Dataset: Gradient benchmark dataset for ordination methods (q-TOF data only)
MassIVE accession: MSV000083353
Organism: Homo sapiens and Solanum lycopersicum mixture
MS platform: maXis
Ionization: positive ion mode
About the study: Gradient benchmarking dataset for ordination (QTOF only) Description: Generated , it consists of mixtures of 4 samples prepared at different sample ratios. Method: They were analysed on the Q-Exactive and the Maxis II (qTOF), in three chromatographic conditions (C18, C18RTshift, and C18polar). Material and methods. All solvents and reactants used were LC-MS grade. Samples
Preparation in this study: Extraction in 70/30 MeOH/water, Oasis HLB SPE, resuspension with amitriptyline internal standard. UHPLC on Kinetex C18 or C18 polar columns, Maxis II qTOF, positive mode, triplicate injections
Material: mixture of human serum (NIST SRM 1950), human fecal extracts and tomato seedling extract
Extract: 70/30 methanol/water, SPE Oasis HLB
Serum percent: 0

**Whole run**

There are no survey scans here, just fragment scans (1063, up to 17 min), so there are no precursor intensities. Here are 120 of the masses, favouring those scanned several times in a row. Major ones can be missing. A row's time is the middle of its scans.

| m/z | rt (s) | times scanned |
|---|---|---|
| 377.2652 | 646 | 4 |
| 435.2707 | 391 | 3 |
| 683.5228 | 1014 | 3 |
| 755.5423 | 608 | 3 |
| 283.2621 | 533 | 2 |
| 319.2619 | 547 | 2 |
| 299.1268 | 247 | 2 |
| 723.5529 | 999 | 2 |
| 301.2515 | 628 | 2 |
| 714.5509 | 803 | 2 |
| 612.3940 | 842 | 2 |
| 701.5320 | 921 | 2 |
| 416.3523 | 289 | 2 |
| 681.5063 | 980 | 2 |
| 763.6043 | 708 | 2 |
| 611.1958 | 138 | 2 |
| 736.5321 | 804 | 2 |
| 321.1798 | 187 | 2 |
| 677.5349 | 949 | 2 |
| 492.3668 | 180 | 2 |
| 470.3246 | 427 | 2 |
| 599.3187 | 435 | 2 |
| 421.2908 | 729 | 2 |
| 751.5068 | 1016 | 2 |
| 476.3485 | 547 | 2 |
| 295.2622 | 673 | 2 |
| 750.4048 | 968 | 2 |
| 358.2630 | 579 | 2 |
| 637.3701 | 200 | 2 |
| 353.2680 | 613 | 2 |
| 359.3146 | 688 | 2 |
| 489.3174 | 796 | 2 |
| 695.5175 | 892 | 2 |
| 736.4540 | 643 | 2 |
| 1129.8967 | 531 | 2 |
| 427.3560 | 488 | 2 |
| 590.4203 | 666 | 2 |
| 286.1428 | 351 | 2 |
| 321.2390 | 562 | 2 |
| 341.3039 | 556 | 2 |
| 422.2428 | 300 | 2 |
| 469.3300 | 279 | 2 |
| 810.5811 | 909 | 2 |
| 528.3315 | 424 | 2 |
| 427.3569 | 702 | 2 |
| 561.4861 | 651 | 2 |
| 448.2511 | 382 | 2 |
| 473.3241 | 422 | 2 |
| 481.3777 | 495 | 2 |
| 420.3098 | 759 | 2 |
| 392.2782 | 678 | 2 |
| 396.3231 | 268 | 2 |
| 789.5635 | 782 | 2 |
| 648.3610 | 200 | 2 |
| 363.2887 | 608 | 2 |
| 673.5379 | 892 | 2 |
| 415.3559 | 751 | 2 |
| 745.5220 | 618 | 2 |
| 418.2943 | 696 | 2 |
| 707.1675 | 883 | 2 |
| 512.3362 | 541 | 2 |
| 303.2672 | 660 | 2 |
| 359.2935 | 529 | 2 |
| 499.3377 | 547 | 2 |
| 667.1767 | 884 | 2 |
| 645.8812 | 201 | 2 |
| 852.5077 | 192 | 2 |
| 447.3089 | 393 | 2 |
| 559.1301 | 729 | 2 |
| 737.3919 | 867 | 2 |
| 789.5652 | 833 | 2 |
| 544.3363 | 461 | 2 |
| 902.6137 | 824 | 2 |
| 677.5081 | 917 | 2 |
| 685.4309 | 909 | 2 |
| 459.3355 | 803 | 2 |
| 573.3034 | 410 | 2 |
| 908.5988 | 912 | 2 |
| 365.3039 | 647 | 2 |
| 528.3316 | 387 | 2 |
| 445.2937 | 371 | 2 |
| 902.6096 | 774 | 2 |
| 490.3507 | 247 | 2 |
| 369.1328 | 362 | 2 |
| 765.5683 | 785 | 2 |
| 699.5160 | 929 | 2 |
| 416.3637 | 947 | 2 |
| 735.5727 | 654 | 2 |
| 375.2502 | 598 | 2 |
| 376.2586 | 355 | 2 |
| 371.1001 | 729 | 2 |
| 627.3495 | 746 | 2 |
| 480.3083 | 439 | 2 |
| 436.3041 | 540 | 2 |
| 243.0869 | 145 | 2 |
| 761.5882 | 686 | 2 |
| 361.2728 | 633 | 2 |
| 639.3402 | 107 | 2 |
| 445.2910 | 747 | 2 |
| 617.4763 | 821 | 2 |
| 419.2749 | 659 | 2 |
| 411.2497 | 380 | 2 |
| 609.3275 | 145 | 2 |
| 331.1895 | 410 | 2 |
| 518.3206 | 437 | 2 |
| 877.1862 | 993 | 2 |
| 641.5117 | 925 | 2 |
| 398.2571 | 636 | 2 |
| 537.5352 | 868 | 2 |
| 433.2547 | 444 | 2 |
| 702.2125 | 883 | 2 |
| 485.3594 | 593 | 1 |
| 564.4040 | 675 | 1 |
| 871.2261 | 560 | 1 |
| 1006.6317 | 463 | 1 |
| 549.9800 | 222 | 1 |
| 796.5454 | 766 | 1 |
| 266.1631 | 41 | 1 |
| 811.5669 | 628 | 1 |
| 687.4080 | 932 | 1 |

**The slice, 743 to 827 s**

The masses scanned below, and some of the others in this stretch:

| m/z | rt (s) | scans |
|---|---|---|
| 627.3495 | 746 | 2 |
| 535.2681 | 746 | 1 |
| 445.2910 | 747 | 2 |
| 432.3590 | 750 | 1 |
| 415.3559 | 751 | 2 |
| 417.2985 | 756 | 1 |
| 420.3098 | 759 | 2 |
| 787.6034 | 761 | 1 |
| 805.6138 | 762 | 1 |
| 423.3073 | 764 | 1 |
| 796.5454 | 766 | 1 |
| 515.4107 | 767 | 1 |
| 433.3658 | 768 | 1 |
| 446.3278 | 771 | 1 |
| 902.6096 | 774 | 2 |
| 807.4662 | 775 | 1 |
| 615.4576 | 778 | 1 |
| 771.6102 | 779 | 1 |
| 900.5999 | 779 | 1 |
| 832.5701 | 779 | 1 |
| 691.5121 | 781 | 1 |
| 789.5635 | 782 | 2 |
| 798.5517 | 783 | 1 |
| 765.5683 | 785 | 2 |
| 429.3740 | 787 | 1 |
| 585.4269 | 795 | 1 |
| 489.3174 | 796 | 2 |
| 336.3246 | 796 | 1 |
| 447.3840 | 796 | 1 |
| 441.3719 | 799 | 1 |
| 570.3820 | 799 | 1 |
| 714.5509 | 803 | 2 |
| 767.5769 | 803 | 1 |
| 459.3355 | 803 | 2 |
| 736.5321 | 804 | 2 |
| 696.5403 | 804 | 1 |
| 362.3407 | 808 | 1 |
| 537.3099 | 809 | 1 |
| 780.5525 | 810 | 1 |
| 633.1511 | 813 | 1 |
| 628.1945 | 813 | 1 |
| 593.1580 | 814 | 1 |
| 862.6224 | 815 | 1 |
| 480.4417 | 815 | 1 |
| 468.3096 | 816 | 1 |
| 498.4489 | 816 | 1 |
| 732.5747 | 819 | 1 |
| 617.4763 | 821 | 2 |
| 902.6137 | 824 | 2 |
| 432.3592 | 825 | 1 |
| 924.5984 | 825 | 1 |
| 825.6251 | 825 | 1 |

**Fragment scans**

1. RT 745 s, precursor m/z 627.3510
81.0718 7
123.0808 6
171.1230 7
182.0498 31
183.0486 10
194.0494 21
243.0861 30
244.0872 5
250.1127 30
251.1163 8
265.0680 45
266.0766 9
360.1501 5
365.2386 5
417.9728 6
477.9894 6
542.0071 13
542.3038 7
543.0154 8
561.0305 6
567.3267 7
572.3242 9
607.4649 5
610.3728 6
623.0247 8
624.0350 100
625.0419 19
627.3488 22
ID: Low-mass fragments fit 171.1230 C7H15N4O+, 123.0808 C8H11O+.

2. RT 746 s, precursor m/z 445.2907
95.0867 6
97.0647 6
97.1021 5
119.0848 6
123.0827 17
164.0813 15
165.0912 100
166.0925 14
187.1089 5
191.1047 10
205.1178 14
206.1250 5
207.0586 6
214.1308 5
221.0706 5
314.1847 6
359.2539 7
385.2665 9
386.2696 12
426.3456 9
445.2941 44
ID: Ion formula probably C25H42NaO5+. A better scan would help confirm this.
Peak assignments:
- 445.2941 C25H42NaO5+ (precursor)
- 359.2539 C21H36NaO3+
- 191.1047 C10H16NaO2+
- 187.1089 C11H16NaO+
- 165.0912 C10H13O2+
- 119.0848 C9H11+
- 97.0647 C6H9O+

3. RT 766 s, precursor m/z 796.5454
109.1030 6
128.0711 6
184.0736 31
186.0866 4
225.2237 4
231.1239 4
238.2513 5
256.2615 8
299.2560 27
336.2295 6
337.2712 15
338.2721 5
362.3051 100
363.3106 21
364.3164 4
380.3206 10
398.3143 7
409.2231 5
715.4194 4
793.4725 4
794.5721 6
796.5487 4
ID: Tentatively the lipid PC 36:5;O (C44H78NO9P, [M+H]+).
Peak assignments:
- 796.5487 C44H79NO9P+ (precursor)
- 362.3051 C23H40NO2+
- 336.2295 C16H35NO4P+
- 184.0736 C5H15NO4P+
- 128.0711 C6H10NO2+

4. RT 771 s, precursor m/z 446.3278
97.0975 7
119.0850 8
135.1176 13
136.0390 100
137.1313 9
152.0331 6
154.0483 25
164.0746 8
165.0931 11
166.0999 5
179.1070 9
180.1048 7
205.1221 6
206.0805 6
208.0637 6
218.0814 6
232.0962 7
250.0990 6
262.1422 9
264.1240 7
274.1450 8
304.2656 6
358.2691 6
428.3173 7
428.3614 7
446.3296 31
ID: Ion formula probably C24H48NO4S+.
Peak assignments:
- 446.3296 C24H48NO4S+ (precursor)
- 428.3173 C24H46NO3S+
- 304.2656 C17H38NOS+
- 208.0637 C7H14NO4S+
- 205.1221 C13H17O2+
- 180.1048 C7H18NO2S+
- 179.1070 C11H15O2+
- 165.0931 C7H17O2S+
- 164.0746 C6H14NO2S+
- 137.1313 C10H17+
- 136.0390 C7H6NO2+
- 119.0850 C9H11+

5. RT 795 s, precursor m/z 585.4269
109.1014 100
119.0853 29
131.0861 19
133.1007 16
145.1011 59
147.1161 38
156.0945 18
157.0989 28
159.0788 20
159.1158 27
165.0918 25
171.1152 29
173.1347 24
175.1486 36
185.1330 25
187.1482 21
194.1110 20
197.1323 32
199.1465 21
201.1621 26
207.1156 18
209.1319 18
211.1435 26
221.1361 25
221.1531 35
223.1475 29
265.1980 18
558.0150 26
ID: Likely formula C40H56O3 ([M+H]+, ion C40H57O3+). Likely class: Prenol lipids.
Chance of each structure for C40H56O3 [M+H]+:
- Antheraxanthin, CC(C=CC=C(C)C=CC1=C(C)CC(O)CC1(C)C)=CC=CC=C(C)C=CC=C(C)C=CC12OC1(C)CC(O)CC2(C)C (24%)
- capsanthin, CC(C=CC=C(C)C=CC(=O)C1(C)CC(O)CC1(C)C)=CC=CC=C(C)C=CC=C(C)C=CC1=C(C)CC(O)CC1(C)C (21%)
- CC(=O)CCCC(C)(C)C(=O)C=CC(C)=CC=CC(C)=CC=CC=C(C)C=CC=C(C)C=CC12OC1(C)CCCC2(C)C (4%)
- none of these (51%)
Peak assignments:
- 223.1475 C17H19+
- 221.1531 C14H21O2+
- 209.1319 C16H17+
- 207.1156 C16H15+
- 197.1323 C15H17+
- 187.1482 C14H19+
- 185.1330 C14H17+
- 175.1486 C13H19+
- 159.1158 C12H15+
- 147.1161 C11H15+
- 145.1011 C11H13+
- 133.1007 C10H13+
- 131.0861 C10H11+
- 119.0853 C9H11+
- 109.1014 C8H13+

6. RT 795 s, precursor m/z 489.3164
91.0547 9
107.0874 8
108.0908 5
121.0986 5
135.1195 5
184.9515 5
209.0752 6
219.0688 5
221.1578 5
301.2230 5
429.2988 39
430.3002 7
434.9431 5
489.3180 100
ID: Likely formula C27H46O6 ([M+Na]+, ion C27H46NaO6+). Likely class: Prenol lipids.
Peak assignments:
- 489.3180 C27H46NaO6+ (precursor)
- 429.2988 C27H41O4+
- 91.0547 C7H7+

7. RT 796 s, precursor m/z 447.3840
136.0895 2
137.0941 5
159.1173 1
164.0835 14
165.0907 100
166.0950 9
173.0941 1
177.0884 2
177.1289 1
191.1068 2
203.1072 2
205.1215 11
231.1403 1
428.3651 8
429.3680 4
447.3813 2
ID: Tentatively Cc1c(C)c2c(c(C)c1O)CCC(C)(CCCC(C)CC(O)CC(C)CCCC(C)C)O2 or a related isomer (C29H50O3, [M+H]+). Likely class: Prenol lipids.
Peak assignments:
- 447.3813 C29H51O3+ (precursor)
- 205.1215 C13H17O2+
- 165.0907 C10H13O2+
- 164.0835 C10H12O2+•

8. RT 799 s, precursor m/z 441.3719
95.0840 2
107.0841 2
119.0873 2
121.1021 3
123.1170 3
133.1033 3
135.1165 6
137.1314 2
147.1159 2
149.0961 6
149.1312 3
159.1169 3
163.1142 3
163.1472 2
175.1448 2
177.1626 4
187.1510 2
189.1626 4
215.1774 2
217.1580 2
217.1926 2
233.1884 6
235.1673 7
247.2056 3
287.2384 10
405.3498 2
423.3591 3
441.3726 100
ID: The ion is C30H49O2+. A better scan would help confirm this.

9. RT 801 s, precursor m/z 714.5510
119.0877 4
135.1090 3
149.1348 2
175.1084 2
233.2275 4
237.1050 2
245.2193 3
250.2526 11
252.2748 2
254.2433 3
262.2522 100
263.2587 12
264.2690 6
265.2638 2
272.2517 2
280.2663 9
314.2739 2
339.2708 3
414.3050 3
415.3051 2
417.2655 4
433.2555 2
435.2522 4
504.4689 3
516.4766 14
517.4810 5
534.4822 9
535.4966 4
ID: Tentatively the lipid HexCer 34:2;O3 (C40H75NO9, [M+H]+). A better scan would help confirm this.
Peak assignments:
- 516.4766 C34H62NO2+
- 264.2690 C18H34N+
- 262.2522 C18H32N+
- 250.2526 C17H32N+

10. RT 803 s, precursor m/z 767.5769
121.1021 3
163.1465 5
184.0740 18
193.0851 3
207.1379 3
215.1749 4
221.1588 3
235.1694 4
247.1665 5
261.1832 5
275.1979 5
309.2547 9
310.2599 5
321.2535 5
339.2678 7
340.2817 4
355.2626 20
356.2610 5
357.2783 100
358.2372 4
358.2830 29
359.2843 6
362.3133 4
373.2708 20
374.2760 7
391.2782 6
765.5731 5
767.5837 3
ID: Likely formula C48H78O7 ([M+H]+, ion C48H79O7+). Likely class: Steroids and steroid derivatives. A better scan would help confirm this.
Chance of each structure for C48H78O7 [M+H]+:
- CC(CCC(=O)OC1CCC2(C)C(C1)CC(O)C1C2CCC2(C)C(C(C)CCC(=O)O)CCC12)C1CCC2C3C(O)CC4CC(O)CCC4(C)C3CCC12C (11%)
- CC(CCC(=O)O)C1CCC2C3C(O)CC4CC(OC(=O)CCC(C)C5CCC6C7CCC8CC(O)CCC8(C)C7CC(O)C56C)CCC4(C)C3CCC12C (3%)
- CC(CCC(=O)OC1CCC2(C)C(CCC3C2CC(O)C2(C)C(C(C)CCC(=O)O)CCC32)C1)C1CCC2C3CCC4CC(O)CCC4(C)C3CC(O)C12C (3%)
- CC(CCC(=O)OC1CCC2(C)C(CCC3C2CC(O)C2(C)C(C(C)CCC(=O)O)CCC32)C1)C1CCC2C3C(O)CC4CC(O)CCC4(C)C3CCC12C (3%)
- none of these (80%)
Peak assignments:
- 767.5837 C48H79O7+ (precursor)
- 357.2783 C24H37O2+
- 355.2626 C24H35O2+
- 339.2678 C24H35O+

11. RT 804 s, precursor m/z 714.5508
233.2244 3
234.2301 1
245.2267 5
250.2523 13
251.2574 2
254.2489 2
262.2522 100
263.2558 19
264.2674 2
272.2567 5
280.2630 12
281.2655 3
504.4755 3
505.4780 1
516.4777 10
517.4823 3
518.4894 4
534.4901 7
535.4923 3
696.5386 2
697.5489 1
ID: Likely formula C40H75NO9 ([M+H]+, ion C40H76NO9+). Likely class: Sphingolipids.
Peak assignments:
- 516.4777 C34H62NO2+
- 280.2630 C18H34NO+
- 272.2567 C16H34NO2+
- 262.2522 C18H32N+
- 250.2523 C17H32N+
- 245.2267 C18H29+

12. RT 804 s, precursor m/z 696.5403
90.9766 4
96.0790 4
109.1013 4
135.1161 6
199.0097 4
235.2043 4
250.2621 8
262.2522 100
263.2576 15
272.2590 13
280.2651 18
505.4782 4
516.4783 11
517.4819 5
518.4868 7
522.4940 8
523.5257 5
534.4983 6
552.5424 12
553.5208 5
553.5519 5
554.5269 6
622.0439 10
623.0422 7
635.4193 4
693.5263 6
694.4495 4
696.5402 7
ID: Comes out with scan 9, and together they fit one molecule, C40H75NO9, as [M+H]+ there and [M+H-H2O]+ here. The ion is then C40H74NO8+.
Peak assignments:
- 696.5402 C40H74NO8+ (precursor)
- 554.5269 C38H68NO+
- 516.4783 C34H62NO2+
- 272.2590 C16H34NO2+
- 262.2522 C18H32N+
- 135.1161 C10H15+

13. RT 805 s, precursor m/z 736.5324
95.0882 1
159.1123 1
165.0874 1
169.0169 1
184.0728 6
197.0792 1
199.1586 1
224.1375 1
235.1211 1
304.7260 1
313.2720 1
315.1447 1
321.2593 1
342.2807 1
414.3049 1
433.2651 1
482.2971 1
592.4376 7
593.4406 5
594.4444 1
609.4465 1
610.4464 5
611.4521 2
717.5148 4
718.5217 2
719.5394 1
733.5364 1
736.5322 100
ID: Appears at about the same time as scan 9, and together they fit one molecule, C40H75NO9, as [M+H]+ there and [M+Na]+ here. From this scan alone: Neutral losses: H2O to 718.5217. Low-mass fragments fit 159.1123 C7H15N2O2+.

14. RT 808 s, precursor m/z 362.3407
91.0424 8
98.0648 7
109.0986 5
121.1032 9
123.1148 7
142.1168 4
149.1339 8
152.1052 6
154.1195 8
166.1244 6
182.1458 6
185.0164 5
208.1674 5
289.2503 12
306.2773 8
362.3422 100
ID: Ion formula probably C24H44NO+.

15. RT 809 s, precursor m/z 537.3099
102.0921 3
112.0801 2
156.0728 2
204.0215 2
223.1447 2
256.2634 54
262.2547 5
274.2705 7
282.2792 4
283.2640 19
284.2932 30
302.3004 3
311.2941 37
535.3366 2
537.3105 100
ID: Ion formula probably C31H47NaO4P+. Another ion of the same compound would help confirm this.

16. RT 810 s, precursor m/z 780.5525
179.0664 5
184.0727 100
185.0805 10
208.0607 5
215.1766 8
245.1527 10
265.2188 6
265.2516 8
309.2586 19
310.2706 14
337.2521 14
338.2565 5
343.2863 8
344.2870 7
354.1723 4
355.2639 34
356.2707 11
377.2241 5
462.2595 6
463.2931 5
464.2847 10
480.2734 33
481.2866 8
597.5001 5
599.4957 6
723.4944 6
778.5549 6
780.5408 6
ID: Lipid PC 36:5 (C44H78NO8P, [M+H]+); chains and positions are not fixed.
Peak assignments:
- 723.4944 C41H72O8P+
- 480.2734 C22H43NO8P+
- 462.2595 C22H41NO7P+
- 355.2639 C24H35O2+
- 337.2521 C24H33O+
- 265.2516 C18H33O+
- 245.1527 C16H21O2+
- 208.0607 C10H10NO4+
- 185.0805 C9H13O4+
- 184.0727 C5H15NO4P+

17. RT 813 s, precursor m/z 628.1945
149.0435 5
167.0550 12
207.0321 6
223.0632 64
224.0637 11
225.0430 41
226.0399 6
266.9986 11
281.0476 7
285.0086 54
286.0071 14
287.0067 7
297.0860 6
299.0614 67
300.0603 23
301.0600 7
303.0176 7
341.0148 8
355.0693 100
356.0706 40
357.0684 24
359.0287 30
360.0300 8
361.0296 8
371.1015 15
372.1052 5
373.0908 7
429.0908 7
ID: Reads as siloxane background ion.

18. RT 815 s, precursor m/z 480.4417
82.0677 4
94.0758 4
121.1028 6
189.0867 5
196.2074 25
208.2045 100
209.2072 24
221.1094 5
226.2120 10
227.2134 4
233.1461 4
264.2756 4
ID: Ion formula probably C30H58NO3+. A better scan would help confirm this.

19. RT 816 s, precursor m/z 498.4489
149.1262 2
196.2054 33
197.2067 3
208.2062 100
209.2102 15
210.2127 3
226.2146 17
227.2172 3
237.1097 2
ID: Formula candidates: C30H60NO4+ 0.42.

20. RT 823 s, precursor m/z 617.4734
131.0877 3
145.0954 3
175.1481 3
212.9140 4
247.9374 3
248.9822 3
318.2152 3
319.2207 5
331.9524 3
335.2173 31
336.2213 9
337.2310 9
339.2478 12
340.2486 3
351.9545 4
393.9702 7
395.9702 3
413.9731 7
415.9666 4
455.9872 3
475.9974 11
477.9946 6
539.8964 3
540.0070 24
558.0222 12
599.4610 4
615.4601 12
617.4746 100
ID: Ion formula probably C36H66NaO6+.

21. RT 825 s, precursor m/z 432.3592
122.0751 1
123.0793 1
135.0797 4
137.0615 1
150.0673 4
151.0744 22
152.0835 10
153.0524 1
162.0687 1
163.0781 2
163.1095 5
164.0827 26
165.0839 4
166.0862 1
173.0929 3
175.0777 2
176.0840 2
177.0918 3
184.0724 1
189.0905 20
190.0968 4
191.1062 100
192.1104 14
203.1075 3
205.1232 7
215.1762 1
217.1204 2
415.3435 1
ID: Formula candidates: C24H51NO3P+ 0.15.

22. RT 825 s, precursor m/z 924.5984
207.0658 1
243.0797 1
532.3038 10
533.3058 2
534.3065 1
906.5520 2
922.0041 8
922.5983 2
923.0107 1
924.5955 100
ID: Ion formula probably C50H87NO12P+. A better scan would help confirm this.

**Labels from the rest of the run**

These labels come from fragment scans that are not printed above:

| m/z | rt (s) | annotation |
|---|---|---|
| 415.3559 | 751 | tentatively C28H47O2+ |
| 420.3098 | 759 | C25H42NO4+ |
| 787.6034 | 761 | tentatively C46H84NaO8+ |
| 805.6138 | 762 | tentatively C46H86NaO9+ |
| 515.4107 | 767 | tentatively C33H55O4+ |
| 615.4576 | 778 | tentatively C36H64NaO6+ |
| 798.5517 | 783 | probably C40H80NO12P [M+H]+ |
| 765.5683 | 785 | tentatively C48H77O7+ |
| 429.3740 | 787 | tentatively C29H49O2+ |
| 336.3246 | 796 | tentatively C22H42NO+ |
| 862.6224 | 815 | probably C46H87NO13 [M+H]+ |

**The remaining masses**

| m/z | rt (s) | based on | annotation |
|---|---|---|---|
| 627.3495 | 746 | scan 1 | unassigned |
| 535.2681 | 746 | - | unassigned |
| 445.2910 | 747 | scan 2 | tentatively C25H42NaO5+ |
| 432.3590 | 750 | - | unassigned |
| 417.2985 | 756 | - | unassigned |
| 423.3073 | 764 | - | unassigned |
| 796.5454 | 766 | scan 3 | tentatively PC 36:5;O, C44H78NO9P [M+H]+ |
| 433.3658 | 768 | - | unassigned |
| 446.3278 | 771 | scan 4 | tentatively C24H48NO4S+ |
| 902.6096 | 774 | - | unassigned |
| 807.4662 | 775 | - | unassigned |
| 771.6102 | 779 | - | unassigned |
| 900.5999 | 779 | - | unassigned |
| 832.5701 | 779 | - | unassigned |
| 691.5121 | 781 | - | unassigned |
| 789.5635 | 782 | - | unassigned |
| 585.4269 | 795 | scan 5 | probably C40H56O3 [M+H]+ |
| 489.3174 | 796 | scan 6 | probably C27H46O6 [M+Na]+ |
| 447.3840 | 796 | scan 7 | tentatively Cc1c(C)c2c(c(C)c1O)CCC(C)(CCCC(C)CC(O)CC(C)CCCC(C)C)O2 or an isomer, C29H50O3 [M+H]+ |
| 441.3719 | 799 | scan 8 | probably C30H49O2+ |
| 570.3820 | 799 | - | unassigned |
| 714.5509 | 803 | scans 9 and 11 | tentatively HexCer 34:2;O3, C40H75NO9 [M+H]+ |
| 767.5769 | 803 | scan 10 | probably C48H78O7 [M+H]+ |
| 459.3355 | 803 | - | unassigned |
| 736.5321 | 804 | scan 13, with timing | probably [M+Na]+ of the molecule that gives 714.5509 (tentatively HexCer 34:2;O3) |
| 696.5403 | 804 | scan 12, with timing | probably [M+H-H2O]+ of the molecule that gives 714.5509 (tentatively HexCer 34:2;O3) |
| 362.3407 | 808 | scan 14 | tentatively C24H44NO+ |
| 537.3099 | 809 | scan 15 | tentatively C31H47NaO4P+ |
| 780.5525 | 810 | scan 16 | PC 36:5, C44H78NO8P [M+H]+ |
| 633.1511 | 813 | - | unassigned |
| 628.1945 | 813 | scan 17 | probably a siloxane background ion |
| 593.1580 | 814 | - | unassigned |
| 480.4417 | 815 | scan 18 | tentatively C30H58NO3+ |
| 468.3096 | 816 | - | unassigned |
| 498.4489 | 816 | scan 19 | unassigned |
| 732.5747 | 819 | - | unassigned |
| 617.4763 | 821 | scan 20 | tentatively C36H66NaO6+ |
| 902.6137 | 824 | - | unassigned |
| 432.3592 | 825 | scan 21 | unassigned |
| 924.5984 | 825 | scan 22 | tentatively C50H87NO12P+ |
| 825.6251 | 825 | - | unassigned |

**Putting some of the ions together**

- At 803 s, 3 masses probably come from one molecule, tentatively HexCer 34:2;O3 (C40H75NO9): 714.5509 [M+H]+, 736.5321 [M+Na]+ and 696.5403 [M+H-H2O]+.